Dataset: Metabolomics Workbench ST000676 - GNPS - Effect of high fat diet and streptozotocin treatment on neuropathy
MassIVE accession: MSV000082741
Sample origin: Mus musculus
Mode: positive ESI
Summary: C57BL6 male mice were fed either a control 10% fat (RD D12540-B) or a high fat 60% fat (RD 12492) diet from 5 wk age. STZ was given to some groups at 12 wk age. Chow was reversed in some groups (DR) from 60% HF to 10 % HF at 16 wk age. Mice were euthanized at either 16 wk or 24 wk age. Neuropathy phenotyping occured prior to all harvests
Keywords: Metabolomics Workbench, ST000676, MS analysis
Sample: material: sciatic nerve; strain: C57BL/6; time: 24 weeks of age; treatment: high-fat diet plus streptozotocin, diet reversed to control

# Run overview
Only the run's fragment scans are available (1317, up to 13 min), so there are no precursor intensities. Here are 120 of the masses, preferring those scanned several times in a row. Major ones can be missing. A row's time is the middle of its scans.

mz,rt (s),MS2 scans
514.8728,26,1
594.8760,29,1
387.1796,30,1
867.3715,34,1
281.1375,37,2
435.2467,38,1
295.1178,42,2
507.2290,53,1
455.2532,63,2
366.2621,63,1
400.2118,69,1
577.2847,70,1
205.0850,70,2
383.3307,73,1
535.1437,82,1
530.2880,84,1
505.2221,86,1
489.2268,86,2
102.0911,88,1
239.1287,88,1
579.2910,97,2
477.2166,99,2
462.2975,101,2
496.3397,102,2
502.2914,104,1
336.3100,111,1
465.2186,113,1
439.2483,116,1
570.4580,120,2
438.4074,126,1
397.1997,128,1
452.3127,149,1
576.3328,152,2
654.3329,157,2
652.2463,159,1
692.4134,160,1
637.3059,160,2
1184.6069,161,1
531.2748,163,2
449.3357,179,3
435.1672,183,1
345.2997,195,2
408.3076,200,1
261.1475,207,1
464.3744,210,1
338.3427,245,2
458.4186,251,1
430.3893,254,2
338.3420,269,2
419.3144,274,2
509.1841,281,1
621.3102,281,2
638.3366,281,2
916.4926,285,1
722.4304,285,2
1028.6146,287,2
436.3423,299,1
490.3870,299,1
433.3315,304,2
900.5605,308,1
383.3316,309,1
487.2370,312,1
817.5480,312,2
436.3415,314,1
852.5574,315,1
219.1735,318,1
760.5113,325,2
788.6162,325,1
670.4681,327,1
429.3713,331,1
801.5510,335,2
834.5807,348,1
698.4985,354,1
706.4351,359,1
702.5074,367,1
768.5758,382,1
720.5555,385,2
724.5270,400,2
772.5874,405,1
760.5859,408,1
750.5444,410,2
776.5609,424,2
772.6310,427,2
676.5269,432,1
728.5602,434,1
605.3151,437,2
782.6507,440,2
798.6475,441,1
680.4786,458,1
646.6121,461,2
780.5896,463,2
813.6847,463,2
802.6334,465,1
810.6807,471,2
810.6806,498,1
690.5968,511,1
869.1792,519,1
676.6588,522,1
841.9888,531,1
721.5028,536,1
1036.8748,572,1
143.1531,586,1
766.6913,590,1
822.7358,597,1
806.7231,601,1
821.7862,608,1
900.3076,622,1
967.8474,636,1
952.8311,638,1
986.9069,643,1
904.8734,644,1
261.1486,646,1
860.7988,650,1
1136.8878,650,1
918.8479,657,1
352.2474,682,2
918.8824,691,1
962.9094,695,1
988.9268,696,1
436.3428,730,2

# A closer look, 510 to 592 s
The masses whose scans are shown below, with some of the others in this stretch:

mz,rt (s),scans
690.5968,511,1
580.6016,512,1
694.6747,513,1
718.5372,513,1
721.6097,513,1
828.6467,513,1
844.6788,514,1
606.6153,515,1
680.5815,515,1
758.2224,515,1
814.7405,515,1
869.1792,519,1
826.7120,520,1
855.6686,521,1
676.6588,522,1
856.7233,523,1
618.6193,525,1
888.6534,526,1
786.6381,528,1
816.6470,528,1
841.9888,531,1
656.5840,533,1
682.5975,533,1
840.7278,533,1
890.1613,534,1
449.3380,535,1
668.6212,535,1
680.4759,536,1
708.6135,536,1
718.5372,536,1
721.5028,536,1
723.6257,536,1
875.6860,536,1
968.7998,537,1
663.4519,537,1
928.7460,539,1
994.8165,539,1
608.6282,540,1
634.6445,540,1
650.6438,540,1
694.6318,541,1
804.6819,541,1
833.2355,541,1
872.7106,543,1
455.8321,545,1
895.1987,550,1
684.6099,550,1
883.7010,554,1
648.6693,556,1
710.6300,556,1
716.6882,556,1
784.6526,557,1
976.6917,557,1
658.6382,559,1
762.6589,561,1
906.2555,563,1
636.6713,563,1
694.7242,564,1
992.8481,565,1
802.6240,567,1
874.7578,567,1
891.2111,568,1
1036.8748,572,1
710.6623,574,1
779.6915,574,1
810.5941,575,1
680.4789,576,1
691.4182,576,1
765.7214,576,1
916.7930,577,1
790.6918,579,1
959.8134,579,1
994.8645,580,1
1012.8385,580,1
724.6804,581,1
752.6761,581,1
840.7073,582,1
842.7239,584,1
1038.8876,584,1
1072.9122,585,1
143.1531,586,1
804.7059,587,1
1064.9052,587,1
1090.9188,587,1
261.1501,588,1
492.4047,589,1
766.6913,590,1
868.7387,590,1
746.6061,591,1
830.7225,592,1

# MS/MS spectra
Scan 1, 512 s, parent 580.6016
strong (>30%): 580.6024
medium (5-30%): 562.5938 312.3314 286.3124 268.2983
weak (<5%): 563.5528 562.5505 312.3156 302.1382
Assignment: Tentative composition C38H78NO2+. A better scan would help confirm this.
Peaks:
- 580.6024 = C38H78NO2+ (precursor)
- 562.5938 = C38H76NO+ (loss of H2O)
- 268.2983 = C18H38N+
Structure candidates for C38H77NO2 [M+H]+, most likely first:
- N-(1-hydroxyoctadecan-2-yl)icosanamide, CCCCCCCCCCCCCCCCCCCC(=O)NC(CO)CCCCCCCCCCCCCCCC (0.18)
- N-[(2S,3R)-3-hydroxyoctadecan-2-yl]icosanamide, CCCCCCCCCCCCCCCCCCCC(=O)NC(C)C(O)CCCCCCCCCCCCCCC (0.05)
- none of these (0.77)

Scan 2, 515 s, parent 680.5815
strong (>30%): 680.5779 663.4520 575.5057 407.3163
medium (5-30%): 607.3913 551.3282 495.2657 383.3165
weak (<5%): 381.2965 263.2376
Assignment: Composition C41H78NO6+; not identified further. Class: Glycerolipids.
Peaks:
- 680.5779 = C41H78NO6+ (precursor)
- 575.5057 = C40H65NO+•
- 407.3163 = C25H43O4+
- 383.3165 = C23H43O4+
- 263.2376 = C18H31O+

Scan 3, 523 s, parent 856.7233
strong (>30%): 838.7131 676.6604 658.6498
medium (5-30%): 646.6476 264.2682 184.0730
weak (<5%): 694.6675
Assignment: Tentatively the lipid HexCer 44:1;O3 (C50H97NO9, [M+H]+).
Peaks:
- 838.7131 = C50H96NO8+ (loss of H2O)
- 694.6675 = C44H88NO4+ (loss of C6H10O5)
- 676.6604 = C44H86NO3+ (loss of C6H12O6)
- 658.6498 = C44H84NO2+ (loss of C6H14O7)
- 646.6476 = C43H84NO2+
- 264.2682 = C18H34N+

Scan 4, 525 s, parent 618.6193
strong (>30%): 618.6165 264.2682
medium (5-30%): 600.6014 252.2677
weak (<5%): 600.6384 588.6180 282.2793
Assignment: [M+H-H2O]+ of Cer 18:1;O2/23:0, C41H81NO3 (rule-based lipid annotation).
Peaks:
- 618.6165 = C41H80NO2+ (precursor)
- 282.2793 = C18H36NO+
- 264.2682 = C18H34N+
- 252.2677 = C17H34N+

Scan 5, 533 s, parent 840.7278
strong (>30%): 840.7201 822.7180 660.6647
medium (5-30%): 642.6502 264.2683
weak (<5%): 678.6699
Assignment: Precursor loses H2O to 822.7180, C6H12O6 to 660.6647.

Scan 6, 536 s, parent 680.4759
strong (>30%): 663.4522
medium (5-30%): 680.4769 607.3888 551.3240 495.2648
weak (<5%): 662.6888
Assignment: [M+NH4]+ of C42H63O4P; best candidate, uncertain: Tris(2,4-di-tert-butylphenyl)phosphate, CC(C)(C)c1ccc(OP(=O)(Oc2ccc(C(C)(C)C)cc2C(C)(C)C)Oc2ccc(C(C)(C)C)cc2C(C)(C)C)c(C(C)(C)C)c1. Class: Organic phosphoric acids and derivatives.
Peaks:
- 680.4769 = C42H67NO4P+ (precursor)
- 663.4522 = C42H64O4P+ (loss of NH3)
- 607.3888 = C38H56O4P+ (loss of C4H11N)
- 551.3240 = C34H48O4P+ (loss of C8H19N)
- 495.2648 = C30H40O4P+ (loss of C12H27N)
Structure candidates for C42H63O4P [M+NH4]+, most likely first:
- Tris(2,4-di-tert-butylphenyl)phosphate, CC(C)(C)c1ccc(OP(=O)(Oc2ccc(C(C)(C)C)cc2C(C)(C)C)Oc2ccc(C(C)(C)C)cc2C(C)(C)C)c(C(C)(C)C)c1 (0.61)
- tris(3,5-ditert-butylphenyl) phosphate, CC(C)(C)c1cc(OP(=O)(Oc2cc(C(C)(C)C)cc(C(C)(C)C)c2)Oc2cc(C(C)(C)C)cc(C(C)(C)C)c2)cc(C(C)(C)C)c1 (0.04)
- none of these (0.35)

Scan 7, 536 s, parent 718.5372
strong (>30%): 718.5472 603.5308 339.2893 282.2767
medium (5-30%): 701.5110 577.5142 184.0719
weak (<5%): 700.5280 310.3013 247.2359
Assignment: Composition C39H77NO8P+; not identified further. Class: Glycerophospholipids.
Peaks:
- 701.5110 = C39H74O8P+ (loss of NH3)
- 700.5280 = C39H75NO7P+ (loss of H2O)
- 339.2893 = C21H39O3+
- 184.0719 = C5H15NO4P+

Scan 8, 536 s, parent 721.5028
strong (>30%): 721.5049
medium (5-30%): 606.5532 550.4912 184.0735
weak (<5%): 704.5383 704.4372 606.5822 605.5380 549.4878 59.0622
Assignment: Tentative composition C44H70N2O4P+. This ion alone may not settle the call.

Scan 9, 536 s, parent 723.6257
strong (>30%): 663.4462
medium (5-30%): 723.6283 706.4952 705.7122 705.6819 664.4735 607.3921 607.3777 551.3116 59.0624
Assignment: Tentative composition C43H83N2O6+. This ion alone may not settle the call.

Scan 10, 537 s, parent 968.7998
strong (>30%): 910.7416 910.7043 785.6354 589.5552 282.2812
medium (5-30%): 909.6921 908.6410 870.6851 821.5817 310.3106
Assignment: Tentative composition C57H111NO8P+. A better scan would help confirm this.

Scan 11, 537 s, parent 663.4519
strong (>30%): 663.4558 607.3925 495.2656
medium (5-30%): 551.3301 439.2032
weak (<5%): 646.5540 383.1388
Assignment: Elutes with scan 6, and together they fit one molecule, C42H63O4P, as [M+NH4]+ there and [M+H]+ here. Level 2: Tris(2,4-di-tert-butylphenyl)phosphate | C42H63O4P | [M+H]+ | CC(C)(C)c1ccc(OP(=O)(Oc2ccc(C(C)(C)C)cc2C(C)(C)C)Oc2ccc(C(C)(C)C)cc2C(C)(C)C)c(C(C)(C)C)c1.
Peaks:
- 663.4558 = C42H64O4P+ (precursor)
- 607.3925 = C38H56O4P+ (loss of C4H8)
- 551.3301 = C34H48O4P+ (loss of C8H16)
- 495.2656 = C30H40O4P+ (loss of C12H24)
- 439.2032 = C26H32O4P+
- 383.1388 = C22H24O4P+

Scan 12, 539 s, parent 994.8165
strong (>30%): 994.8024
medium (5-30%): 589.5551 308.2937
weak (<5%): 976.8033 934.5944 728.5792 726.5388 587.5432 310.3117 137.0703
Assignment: Ion C59H113NO8P+, likely [M+H]+ of C59H112NO8P; structure open. Class: Glycerophospholipids.
Peaks:
- 976.8033 = C59H111NO7P+ (loss of H2O)
- 726.5388 = C41H77NO7P+
- 589.5551 = C39H73O3+
- 308.2937 = C20H38NO+

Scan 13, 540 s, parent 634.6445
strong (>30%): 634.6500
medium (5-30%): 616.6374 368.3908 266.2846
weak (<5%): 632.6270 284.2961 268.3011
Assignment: Composition C42H84NO2+; not identified further.
Peaks:
- 634.6500 = C42H84NO2+ (precursor)
- 616.6374 = C42H82NO+ (loss of H2O)
- 266.2846 = C18H36N+

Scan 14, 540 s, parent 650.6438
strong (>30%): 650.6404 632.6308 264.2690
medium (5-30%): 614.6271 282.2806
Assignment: Level 3: Cer 18:1;O2/24:0 | C42H83NO3 | [M+H]+.
Peaks:
- 650.6404 = C42H84NO3+ (precursor)
- 632.6308 = C42H82NO2+ (loss of H2O)
- 264.2690 = C18H34N+

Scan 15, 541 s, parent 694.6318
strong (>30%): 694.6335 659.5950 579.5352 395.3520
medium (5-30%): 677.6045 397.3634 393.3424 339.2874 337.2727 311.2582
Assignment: Lipid: DG 40:2 (C43H80O5, [M+NH4]+).
Peaks:
- 694.6335 = C43H84NO5+ (precursor)
- 677.6045 = C43H81O5+ (loss of NH3)
- 659.5950 = C43H79O4+ (loss of H2O + NH3)
- 579.5352 = C37H71O4+ (loss of C6H13NO)
- 395.3520 = C25H47O3+
- 339.2874 = C21H39O3+
- 337.2727 = C21H37O3+
- 311.2582 = C19H35O3+

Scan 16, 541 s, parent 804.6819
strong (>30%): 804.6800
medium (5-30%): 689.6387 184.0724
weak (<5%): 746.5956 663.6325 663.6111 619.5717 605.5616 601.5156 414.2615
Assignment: ether phosphatidylcholine; PC O-38:0; C46H94NO7P; [M+H]+.
Peaks:
- 804.6800 = C46H95NO7P+ (precursor)
- 689.6387 = C45H85O4+
- 605.5616 = C36H78O4P+ (loss of C10H17NO3)
- 184.0724 = C5H15NO4P+

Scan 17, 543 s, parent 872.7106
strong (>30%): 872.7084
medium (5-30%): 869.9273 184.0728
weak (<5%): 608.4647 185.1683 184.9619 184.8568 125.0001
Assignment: PC 42:1, C50H98NO8P, [M+H]+; phosphatidylcholine by its class-specific fragments.
Peaks:
- 872.7084 = C50H99NO8P+ (precursor)
- 608.4647 = C32H67NO7P+
- 184.0728 = C5H15NO4P+
- 125.0001 = C2H6O4P+

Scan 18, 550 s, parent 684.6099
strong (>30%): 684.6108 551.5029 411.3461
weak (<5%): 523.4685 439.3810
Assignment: triacylglycerol; TG 38:0; C41H78O6; [M+NH4]+.
Peaks:
- 684.6108 = C41H82NO6+ (precursor)
- 551.5029 = C35H67O4+ (loss of C6H15NO2)
- 523.4685 = C33H63O4+ (loss of C8H19NO2)
- 411.3461 = C25H47O4+

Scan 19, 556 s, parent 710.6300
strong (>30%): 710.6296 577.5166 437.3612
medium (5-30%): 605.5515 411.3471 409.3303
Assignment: Composition C43H84NO6+; not identified further. Class: Glycerolipids.
Peaks:
- 710.6296 = C43H84NO6+ (precursor)
- 577.5166 = C37H69O4+ (loss of C6H15NO2)
- 437.3612 = C27H49O4+
- 411.3471 = C25H47O4+
- 409.3303 = C25H45O4+

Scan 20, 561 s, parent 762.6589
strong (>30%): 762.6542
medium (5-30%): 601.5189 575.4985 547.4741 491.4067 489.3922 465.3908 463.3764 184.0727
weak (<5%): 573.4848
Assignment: [M+NH4]+ of TG 44:3, C47H84O6 (rule-based lipid annotation).
Peaks:
- 762.6542 = C47H88NO6+ (precursor)
- 601.5189 = C39H69O4+ (loss of C8H19NO2)
- 573.4848 = C37H65O4+ (loss of C10H23NO2)
- 491.4067 = C31H55O4+
- 489.3922 = C31H53O4+
- 465.3908 = C29H53O4+
- 463.3764 = C29H51O4+

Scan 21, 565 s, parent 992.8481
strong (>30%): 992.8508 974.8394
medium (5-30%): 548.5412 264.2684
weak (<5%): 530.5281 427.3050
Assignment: Ion C60H114NO9+, likely [M+H]+ of C60H113NO9; structure open.
Peaks:
- 992.8508 = C60H114NO9+ (precursor)
- 974.8394 = C60H112NO8+ (loss of H2O)
- 548.5412 = C36H70NO2+
- 427.3050 = C24H43O6+
- 264.2684 = C18H34N+
Structure candidates for C60H113NO9 [M+H]+, most likely first:
- CCCCCCCCC=CCCCCCCCC(=O)OCC1OC(OCC(NC(=O)CCCCCCCCCCCCCCCCC)C(O)C=CCCCCCCCCCCCCC)C(O)C(O)C1O (in silico) (0.09)
- CCCCCCC=CCCCCCCCCCC(=O)OC1C(OCC(NC(=O)CCCCCCCCCCCCCCCCC)C(O)C=CCCCCCCCCCCCCC)OC(CO)C(O)C1O (in silico) (0.06)
- none of these (0.85)

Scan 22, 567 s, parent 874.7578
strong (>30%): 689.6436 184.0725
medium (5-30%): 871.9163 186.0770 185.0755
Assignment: Lipid: PC O-43:0 (C51H104NO7P, [M+H]+).
Peaks:
- 184.0725 = C5H15NO4P+

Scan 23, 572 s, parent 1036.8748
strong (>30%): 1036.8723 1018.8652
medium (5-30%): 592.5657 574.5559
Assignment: Ion C62H118NO10+, likely [M+H]+ of C62H117NO10; structure open. Class: Sphingolipids.
Peaks:
- 1036.8723 = C62H118NO10+ (precursor)
- 1018.8652 = C62H116NO9+ (loss of H2O)
- 592.5657 = C38H74NO3+
- 574.5559 = C38H72NO2+

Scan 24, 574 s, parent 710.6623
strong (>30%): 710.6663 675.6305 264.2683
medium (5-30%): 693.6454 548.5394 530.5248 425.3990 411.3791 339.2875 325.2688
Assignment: The ion is best explained as C44H88NO5+.
Peaks:
- 710.6663 = C44H88NO5+ (precursor)
- 675.6305 = C44H83O4+ (loss of H2O + NH3)
- 548.5394 = C36H70NO2+ (loss of C8H18O3)
- 425.3990 = C27H53O3+
- 339.2875 = C21H39O3+
- 264.2683 = C18H34N+

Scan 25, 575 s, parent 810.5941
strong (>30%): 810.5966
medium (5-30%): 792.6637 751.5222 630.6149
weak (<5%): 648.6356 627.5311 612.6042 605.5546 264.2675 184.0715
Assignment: Tentative composition C44H86NNaO8P+. Class: Glycerophospholipids.
Peaks:
- 810.5966 = C44H86NNaO8P+ (precursor)
- 751.5222 = C41H77NaO8P+ (loss of C3H9N)
- 264.2675 = C18H34N+

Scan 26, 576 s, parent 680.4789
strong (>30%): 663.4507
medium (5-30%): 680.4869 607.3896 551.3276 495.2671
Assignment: [M+NH4]+ of C42H63O4P; best candidate, uncertain: Tris(2,4-di-tert-butylphenyl)phosphate, CC(C)(C)c1ccc(OP(=O)(Oc2ccc(C(C)(C)C)cc2C(C)(C)C)Oc2ccc(C(C)(C)C)cc2C(C)(C)C)c(C(C)(C)C)c1. Class: Organic phosphoric acids and derivatives.
Peaks:
- 663.4507 = C42H64O4P+ (loss of NH3)
- 607.3896 = C38H56O4P+ (loss of C4H11N)
- 551.3276 = C34H48O4P+ (loss of C8H19N)
- 495.2671 = C30H40O4P+ (loss of C12H27N)
Structure candidates for C42H63O4P [M+NH4]+, most likely first:
- Tris(2,4-di-tert-butylphenyl)phosphate, CC(C)(C)c1ccc(OP(=O)(Oc2ccc(C(C)(C)C)cc2C(C)(C)C)Oc2ccc(C(C)(C)C)cc2C(C)(C)C)c(C(C)(C)C)c1 (0.61)
- tris(3,5-ditert-butylphenyl) phosphate, CC(C)(C)c1cc(OP(=O)(Oc2cc(C(C)(C)C)cc(C(C)(C)C)c2)Oc2cc(C(C)(C)C)cc(C(C)(C)C)c2)cc(C(C)(C)C)c1 (0.04)
- none of these (0.35)

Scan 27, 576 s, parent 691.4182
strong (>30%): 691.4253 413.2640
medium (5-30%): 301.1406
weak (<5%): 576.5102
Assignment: Tentative composition C40H60NaO8+.
Peaks:
- 413.2640 = C24H38NaO4+
- 301.1406 = C16H22NaO4+

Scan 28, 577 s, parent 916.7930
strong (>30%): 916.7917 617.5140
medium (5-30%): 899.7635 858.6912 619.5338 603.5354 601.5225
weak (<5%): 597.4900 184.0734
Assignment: Composition C57H106NO7+; not identified further. Class: Glycerolipids.
Peaks:
- 916.7917 = C57H106NO7+ (precursor)
- 899.7635 = C57H103O7+ (loss of NH3)
- 617.5140 = C39H69O5+
- 603.5354 = C39H71O4+

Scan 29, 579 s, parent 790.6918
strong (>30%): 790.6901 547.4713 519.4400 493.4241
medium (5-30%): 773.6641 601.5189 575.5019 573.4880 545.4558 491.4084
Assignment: [M+NH4]+ of TG 46:3, C49H88O6 (rule-based lipid annotation).
Peaks:
- 790.6901 = C49H92NO6+ (precursor)
- 773.6641 = C49H89O6+ (loss of NH3)
- 601.5189 = C39H69O4+ (loss of C10H23NO2)
- 575.5019 = C37H67O4+
- 573.4880 = C37H65O4+
- 547.4713 = C35H63O4+
- 545.4558 = C35H61O4+
- 519.4400 = C33H59O4+
- 493.4241 = C31H57O4+
- 491.4084 = C31H55O4+

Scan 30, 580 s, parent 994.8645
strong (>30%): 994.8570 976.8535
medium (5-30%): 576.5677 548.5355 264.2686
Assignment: Ion C60H116NO9+, likely [M+H]+ of C60H115NO9; structure open.
Peaks:
- 994.8570 = C60H116NO9+ (precursor)
- 976.8535 = C60H114NO8+ (loss of H2O)
- 576.5677 = C38H74NO2+
- 264.2686 = C18H34N+
Structure candidates for C60H115NO9 [M+H]+, most likely first:
- CCCCCCCCCCCCCC=CC(O)C(COC1OC(CO)C(O)C(O)C1OC(=O)CCCCCCCCCCCCCCC)NC(=O)CCCCCCCCCCCCCCCCCCC (in silico) (0.17)
- CCCCCCCCCCCCCC=CC(O)C(COC1OC(COC(=O)CCCCCCCCCCCCCCC)C(O)C(O)C1O)NC(=O)CCCCCCCCCCCCCCCCCCC (in silico) (0.04)
- none of these (0.79)

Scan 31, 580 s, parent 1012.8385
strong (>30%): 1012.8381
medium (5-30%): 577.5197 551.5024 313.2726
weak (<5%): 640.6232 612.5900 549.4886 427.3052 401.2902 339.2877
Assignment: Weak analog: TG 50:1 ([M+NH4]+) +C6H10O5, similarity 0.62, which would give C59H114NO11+.

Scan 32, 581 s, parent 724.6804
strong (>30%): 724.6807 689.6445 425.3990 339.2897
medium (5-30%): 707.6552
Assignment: Ion C45H90NO5+, likely [M+NH4]+ of C45H86O5; structure open. Class: Glycerolipids.
Peaks:
- 724.6807 = C45H90NO5+ (precursor)
- 707.6552 = C45H87O5+ (loss of NH3)
- 689.6445 = C45H85O4+ (loss of H2O + NH3)
- 425.3990 = C27H53O3+
- 339.2897 = C21H39O3+

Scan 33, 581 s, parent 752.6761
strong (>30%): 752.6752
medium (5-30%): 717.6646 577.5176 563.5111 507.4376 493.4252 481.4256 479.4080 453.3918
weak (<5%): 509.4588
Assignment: Composition C46H90NO6+; not identified further.
Peaks:
- 752.6752 = C46H90NO6+ (precursor)
- 717.6646 = C46H87NO4+•
- 577.5176 = C37H69O4+ (loss of C9H21NO2)
- 507.4376 = C32H59O4+
- 493.4252 = C31H57O4+
- 481.4256 = C30H57O4+
- 479.4080 = C30H55O4+
- 453.3918 = C28H53O4+

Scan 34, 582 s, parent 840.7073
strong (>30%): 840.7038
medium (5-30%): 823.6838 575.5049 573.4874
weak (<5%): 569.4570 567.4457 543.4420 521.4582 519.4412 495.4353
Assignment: Composition C53H94NO6+; not identified further. Class: Glycerolipids.
Peaks:
- 840.7038 = C53H94NO6+ (precursor)
- 823.6838 = C53H91O6+ (loss of NH3)
- 573.4874 = C37H65O4+
- 569.4570 = C37H61O4+
- 567.4457 = C33H61NO6+•
- 543.4420 = C35H59O4+
- 519.4412 = C33H59O4+

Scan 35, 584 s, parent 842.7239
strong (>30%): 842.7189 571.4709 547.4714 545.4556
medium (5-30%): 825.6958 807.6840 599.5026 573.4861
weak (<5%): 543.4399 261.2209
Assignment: triacylglycerol; TG 50:5; C53H92O6; [M+NH4]+.
Peaks:
- 842.7189 = C53H96NO6+ (precursor)
- 825.6958 = C53H93O6+ (loss of NH3)
- 807.6840 = C53H91O5+ (loss of H2O + NH3)
- 599.5026 = C39H67O4+
- 573.4861 = C37H65O4+
- 571.4709 = C37H63O4+
- 547.4714 = C35H63O4+
- 545.4556 = C35H61O4+
- 543.4399 = C35H59O4+
- 261.2209 = C18H29O+

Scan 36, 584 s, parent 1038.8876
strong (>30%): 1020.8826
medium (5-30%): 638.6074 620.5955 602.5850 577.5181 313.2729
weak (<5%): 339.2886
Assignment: Ion C62H120NO10+, likely [M+H]+ of C62H119NO10; structure open. Class: Sphingolipids.
Peaks:
- 1020.8826 = C62H118NO9+ (loss of H2O)
- 638.6074 = C40H80NO4+
- 620.5955 = C40H78NO3+
- 602.5850 = C40H76NO2+
- 577.5181 = C37H69O4+
- 339.2886 = C21H39O3+
- 313.2729 = C19H37O3+

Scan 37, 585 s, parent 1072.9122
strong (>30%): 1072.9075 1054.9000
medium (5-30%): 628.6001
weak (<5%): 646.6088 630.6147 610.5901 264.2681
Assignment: Lipid HexCer 60:5;O3 (C66H121NO9, [M+H]+); chains and positions are not fixed.
Peaks:
- 1072.9075 = C66H122NO9+ (precursor)
- 1054.9000 = C66H120NO8+ (loss of H2O)
- 646.6088 = C42H80NO3+
- 630.6147 = C42H80NO2+
- 628.6001 = C42H78NO2+
- 610.5901 = C42H76NO+
- 264.2681 = C18H34N+

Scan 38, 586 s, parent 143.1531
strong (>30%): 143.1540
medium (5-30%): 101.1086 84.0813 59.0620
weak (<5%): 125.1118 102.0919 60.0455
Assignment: Fragments with one fitting formula: 84.0813 C5H10N+.

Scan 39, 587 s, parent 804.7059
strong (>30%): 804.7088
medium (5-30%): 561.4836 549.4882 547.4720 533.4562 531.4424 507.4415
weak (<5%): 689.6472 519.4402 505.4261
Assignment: Lipid: TG 47:3 (C50H90O6, [M+NH4]+).
Peaks:
- 804.7088 = C50H94NO6+ (precursor)
- 689.6472 = C48H83NO+•
- 561.4836 = C36H65O4+
- 549.4882 = C35H65O4+
- 547.4720 = C35H63O4+
- 533.4562 = C34H61O4+
- 531.4424 = C34H59O4+
- 519.4402 = C33H59O4+
- 507.4415 = C32H59O4+
- 505.4261 = C32H57O4+

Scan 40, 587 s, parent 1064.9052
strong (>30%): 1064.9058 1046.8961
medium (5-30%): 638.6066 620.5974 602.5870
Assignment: Ion C64H122NO10+, likely [M+H]+ of C64H121NO10; structure open. Class: Sphingolipids.
Peaks:
- 1064.9058 = C64H122NO10+ (precursor)
- 1046.8961 = C64H120NO9+ (loss of H2O)
- 638.6066 = C40H80NO4+
- 620.5974 = C40H78NO3+
- 602.5870 = C40H76NO2+
Structure candidates for C64H121NO10 [M+H]+, most likely first:
- CCCCCCC=CCCCCCCCCCC(=O)OC1C(OCC(NC(=O)C(O)CCCCCCCCCCCCCCCCCCCC)C(O)C=CCCCCCCCCCCCCC)OC(CO)C(O)C1O (0.29)
- none of these (0.71)

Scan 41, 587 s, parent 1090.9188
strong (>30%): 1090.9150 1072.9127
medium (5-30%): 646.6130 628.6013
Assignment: Tentatively CCCCCCC=CCCCCCCCCCC(=O)OC1C(OCC(NC(=O)C(O)CCCCCCCCCCCCCCC=CCCCCCCCC)C(O)C=CCCCCCCCCCCC)OC(CO)C(O)C1O or a related isomer (C66H123NO10, [M+H]+). Class: Sphingolipids.
Peaks:
- 1090.9150 = C66H124NO10+ (precursor)
- 1072.9127 = C66H122NO9+ (loss of H2O)
- 646.6130 = C42H80NO3+
- 628.6013 = C42H78NO2+

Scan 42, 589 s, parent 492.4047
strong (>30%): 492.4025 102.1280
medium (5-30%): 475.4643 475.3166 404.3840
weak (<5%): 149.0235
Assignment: Tentative composition C30H54NO4+.
Peaks:
- 492.4025 = C30H54NO4+ (precursor)
- 149.0235 = C8H5O3+
- 102.1280 = C6H16N+

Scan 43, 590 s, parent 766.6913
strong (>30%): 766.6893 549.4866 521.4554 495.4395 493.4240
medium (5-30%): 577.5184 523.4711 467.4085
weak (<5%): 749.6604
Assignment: triacylglycerol; TG 44:1; C47H88O6; [M+NH4]+. Sum composition; the individual chains are not resolved.
Peaks:
- 766.6893 = C47H92NO6+ (precursor)
- 749.6604 = C47H89O6+ (loss of NH3)
- 577.5184 = C37H69O4+ (loss of C10H23NO2)
- 549.4866 = C35H65O4+
- 523.4711 = C33H63O4+
- 521.4554 = C33H61O4+
- 495.4395 = C31H59O4+
- 493.4240 = C31H57O4+
- 467.4085 = C29H55O4+

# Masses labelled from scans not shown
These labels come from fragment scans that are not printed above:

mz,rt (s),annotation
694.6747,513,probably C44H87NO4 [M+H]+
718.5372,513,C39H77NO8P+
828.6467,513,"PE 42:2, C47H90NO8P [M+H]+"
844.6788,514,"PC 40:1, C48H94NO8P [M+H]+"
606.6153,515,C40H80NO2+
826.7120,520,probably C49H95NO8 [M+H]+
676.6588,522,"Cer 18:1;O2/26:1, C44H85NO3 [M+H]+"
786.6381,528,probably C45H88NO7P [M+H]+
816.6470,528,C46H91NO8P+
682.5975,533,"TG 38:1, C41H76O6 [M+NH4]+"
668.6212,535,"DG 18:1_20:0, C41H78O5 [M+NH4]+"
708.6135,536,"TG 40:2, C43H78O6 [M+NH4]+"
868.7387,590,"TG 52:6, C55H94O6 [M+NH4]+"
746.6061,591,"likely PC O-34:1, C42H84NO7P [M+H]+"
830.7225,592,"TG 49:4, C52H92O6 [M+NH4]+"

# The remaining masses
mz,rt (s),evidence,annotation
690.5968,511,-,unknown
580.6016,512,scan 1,tentatively C38H78NO2+
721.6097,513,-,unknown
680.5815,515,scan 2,C41H78NO6+
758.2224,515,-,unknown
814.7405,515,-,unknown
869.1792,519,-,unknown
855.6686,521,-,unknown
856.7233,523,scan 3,"tentatively HexCer 44:1;O3, C50H97NO9 [M+H]+"
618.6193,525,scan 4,"Cer 18:1;O2/23:0, C41H81NO3 [M+H-H2O]+"
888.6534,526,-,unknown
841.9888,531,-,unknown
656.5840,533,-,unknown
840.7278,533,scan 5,unknown
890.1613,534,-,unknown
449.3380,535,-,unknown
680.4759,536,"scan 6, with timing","probably [M+NH4]+ of the molecule that gives 663.4519 (putatively Tris(2,4-di-tert-butylphenyl)phosphate), usually a lab contaminant"
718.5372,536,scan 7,C39H77NO8P+
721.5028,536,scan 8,tentatively C44H70N2O4P+
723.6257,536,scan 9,tentatively C43H83N2O6+
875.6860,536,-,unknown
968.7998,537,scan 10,tentatively C57H111NO8P+
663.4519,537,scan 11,"putatively Tris(2,4-di-tert-butylphenyl)phosphate, C42H63O4P [M+H]+, usually a lab contaminant"
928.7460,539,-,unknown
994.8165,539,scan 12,probably C59H112NO8P [M+H]+
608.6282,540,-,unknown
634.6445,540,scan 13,C42H84NO2+
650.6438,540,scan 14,"Cer 18:1;O2/24:0, C42H83NO3 [M+H]+"
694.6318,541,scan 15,"DG 40:2, C43H80O5 [M+NH4]+"
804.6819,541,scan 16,"PC O-38:0, C46H94NO7P [M+H]+"
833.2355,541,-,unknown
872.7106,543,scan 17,"PC 42:1, C50H98NO8P [M+H]+"
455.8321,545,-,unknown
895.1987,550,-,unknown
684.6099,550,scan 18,"TG 38:0, C41H78O6 [M+NH4]+"
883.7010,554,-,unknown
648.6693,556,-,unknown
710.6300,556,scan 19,C43H84NO6+
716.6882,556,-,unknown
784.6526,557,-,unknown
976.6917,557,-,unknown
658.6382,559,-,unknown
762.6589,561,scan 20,"TG 44:3, C47H84O6 [M+NH4]+"
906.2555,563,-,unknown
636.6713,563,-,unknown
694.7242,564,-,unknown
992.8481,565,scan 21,probably C60H113NO9 [M+H]+
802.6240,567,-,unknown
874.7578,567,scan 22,"PC O-43:0, C51H104NO7P [M+H]+"
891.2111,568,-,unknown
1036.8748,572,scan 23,probably C62H117NO10 [M+H]+
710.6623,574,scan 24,C44H88NO5+
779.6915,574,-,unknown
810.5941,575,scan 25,tentatively C44H86NNaO8P+
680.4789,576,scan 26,"tentatively Tris(2,4-di-tert-butylphenyl)phosphate, C42H63O4P [M+NH4]+, usually a lab contaminant"
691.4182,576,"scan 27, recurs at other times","tentatively C40H60NaO8+ (perhaps background, or a peak's tail)"
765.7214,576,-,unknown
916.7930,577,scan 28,C57H106NO7+
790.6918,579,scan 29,"TG 46:3, C49H88O6 [M+NH4]+"
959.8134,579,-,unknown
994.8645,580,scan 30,probably C60H115NO9 [M+H]+
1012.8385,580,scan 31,unknown
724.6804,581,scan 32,probably C45H86O5 [M+NH4]+
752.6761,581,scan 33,C46H90NO6+
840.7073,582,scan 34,C53H94NO6+
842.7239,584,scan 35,"TG 50:5, C53H92O6 [M+NH4]+"
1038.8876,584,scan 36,probably C62H119NO10 [M+H]+
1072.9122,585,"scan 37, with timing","HexCer 60:5;O3, C66H121NO9 [M+H]+, though it may just be [M+H-H2O]+ of the molecule that gives 1090.9188 (C66H123NO10)"
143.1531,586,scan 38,unknown
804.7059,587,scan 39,"TG 47:3, C50H90O6 [M+NH4]+"
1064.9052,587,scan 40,probably C64H121NO10 [M+H]+
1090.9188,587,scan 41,"tentatively CCCCCCC=CCCCCCCCCCC(=O)OC1C(OCC(NC(=O)C(O)CCCCCCCCCCCCCCC=CCCCCCCCC)C(O)C=CCCCCCCCCCCC)OC(CO)C(O)C1O or an isomer, C66H123NO10 [M+H]+"
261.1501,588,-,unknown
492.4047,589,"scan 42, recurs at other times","tentatively C30H54NO4+ (perhaps background, or a peak's tail)"
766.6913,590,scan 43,"TG 44:1, C47H88O6 [M+NH4]+"

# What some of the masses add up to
- At 537 s, 2 masses probably come from one molecule, putatively Tris(2,4-di-tert-butylphenyl)phosphate (C42H63O4P), usually a lab contaminant: 663.4519 [M+H]+ and 680.4759 [M+NH4]+.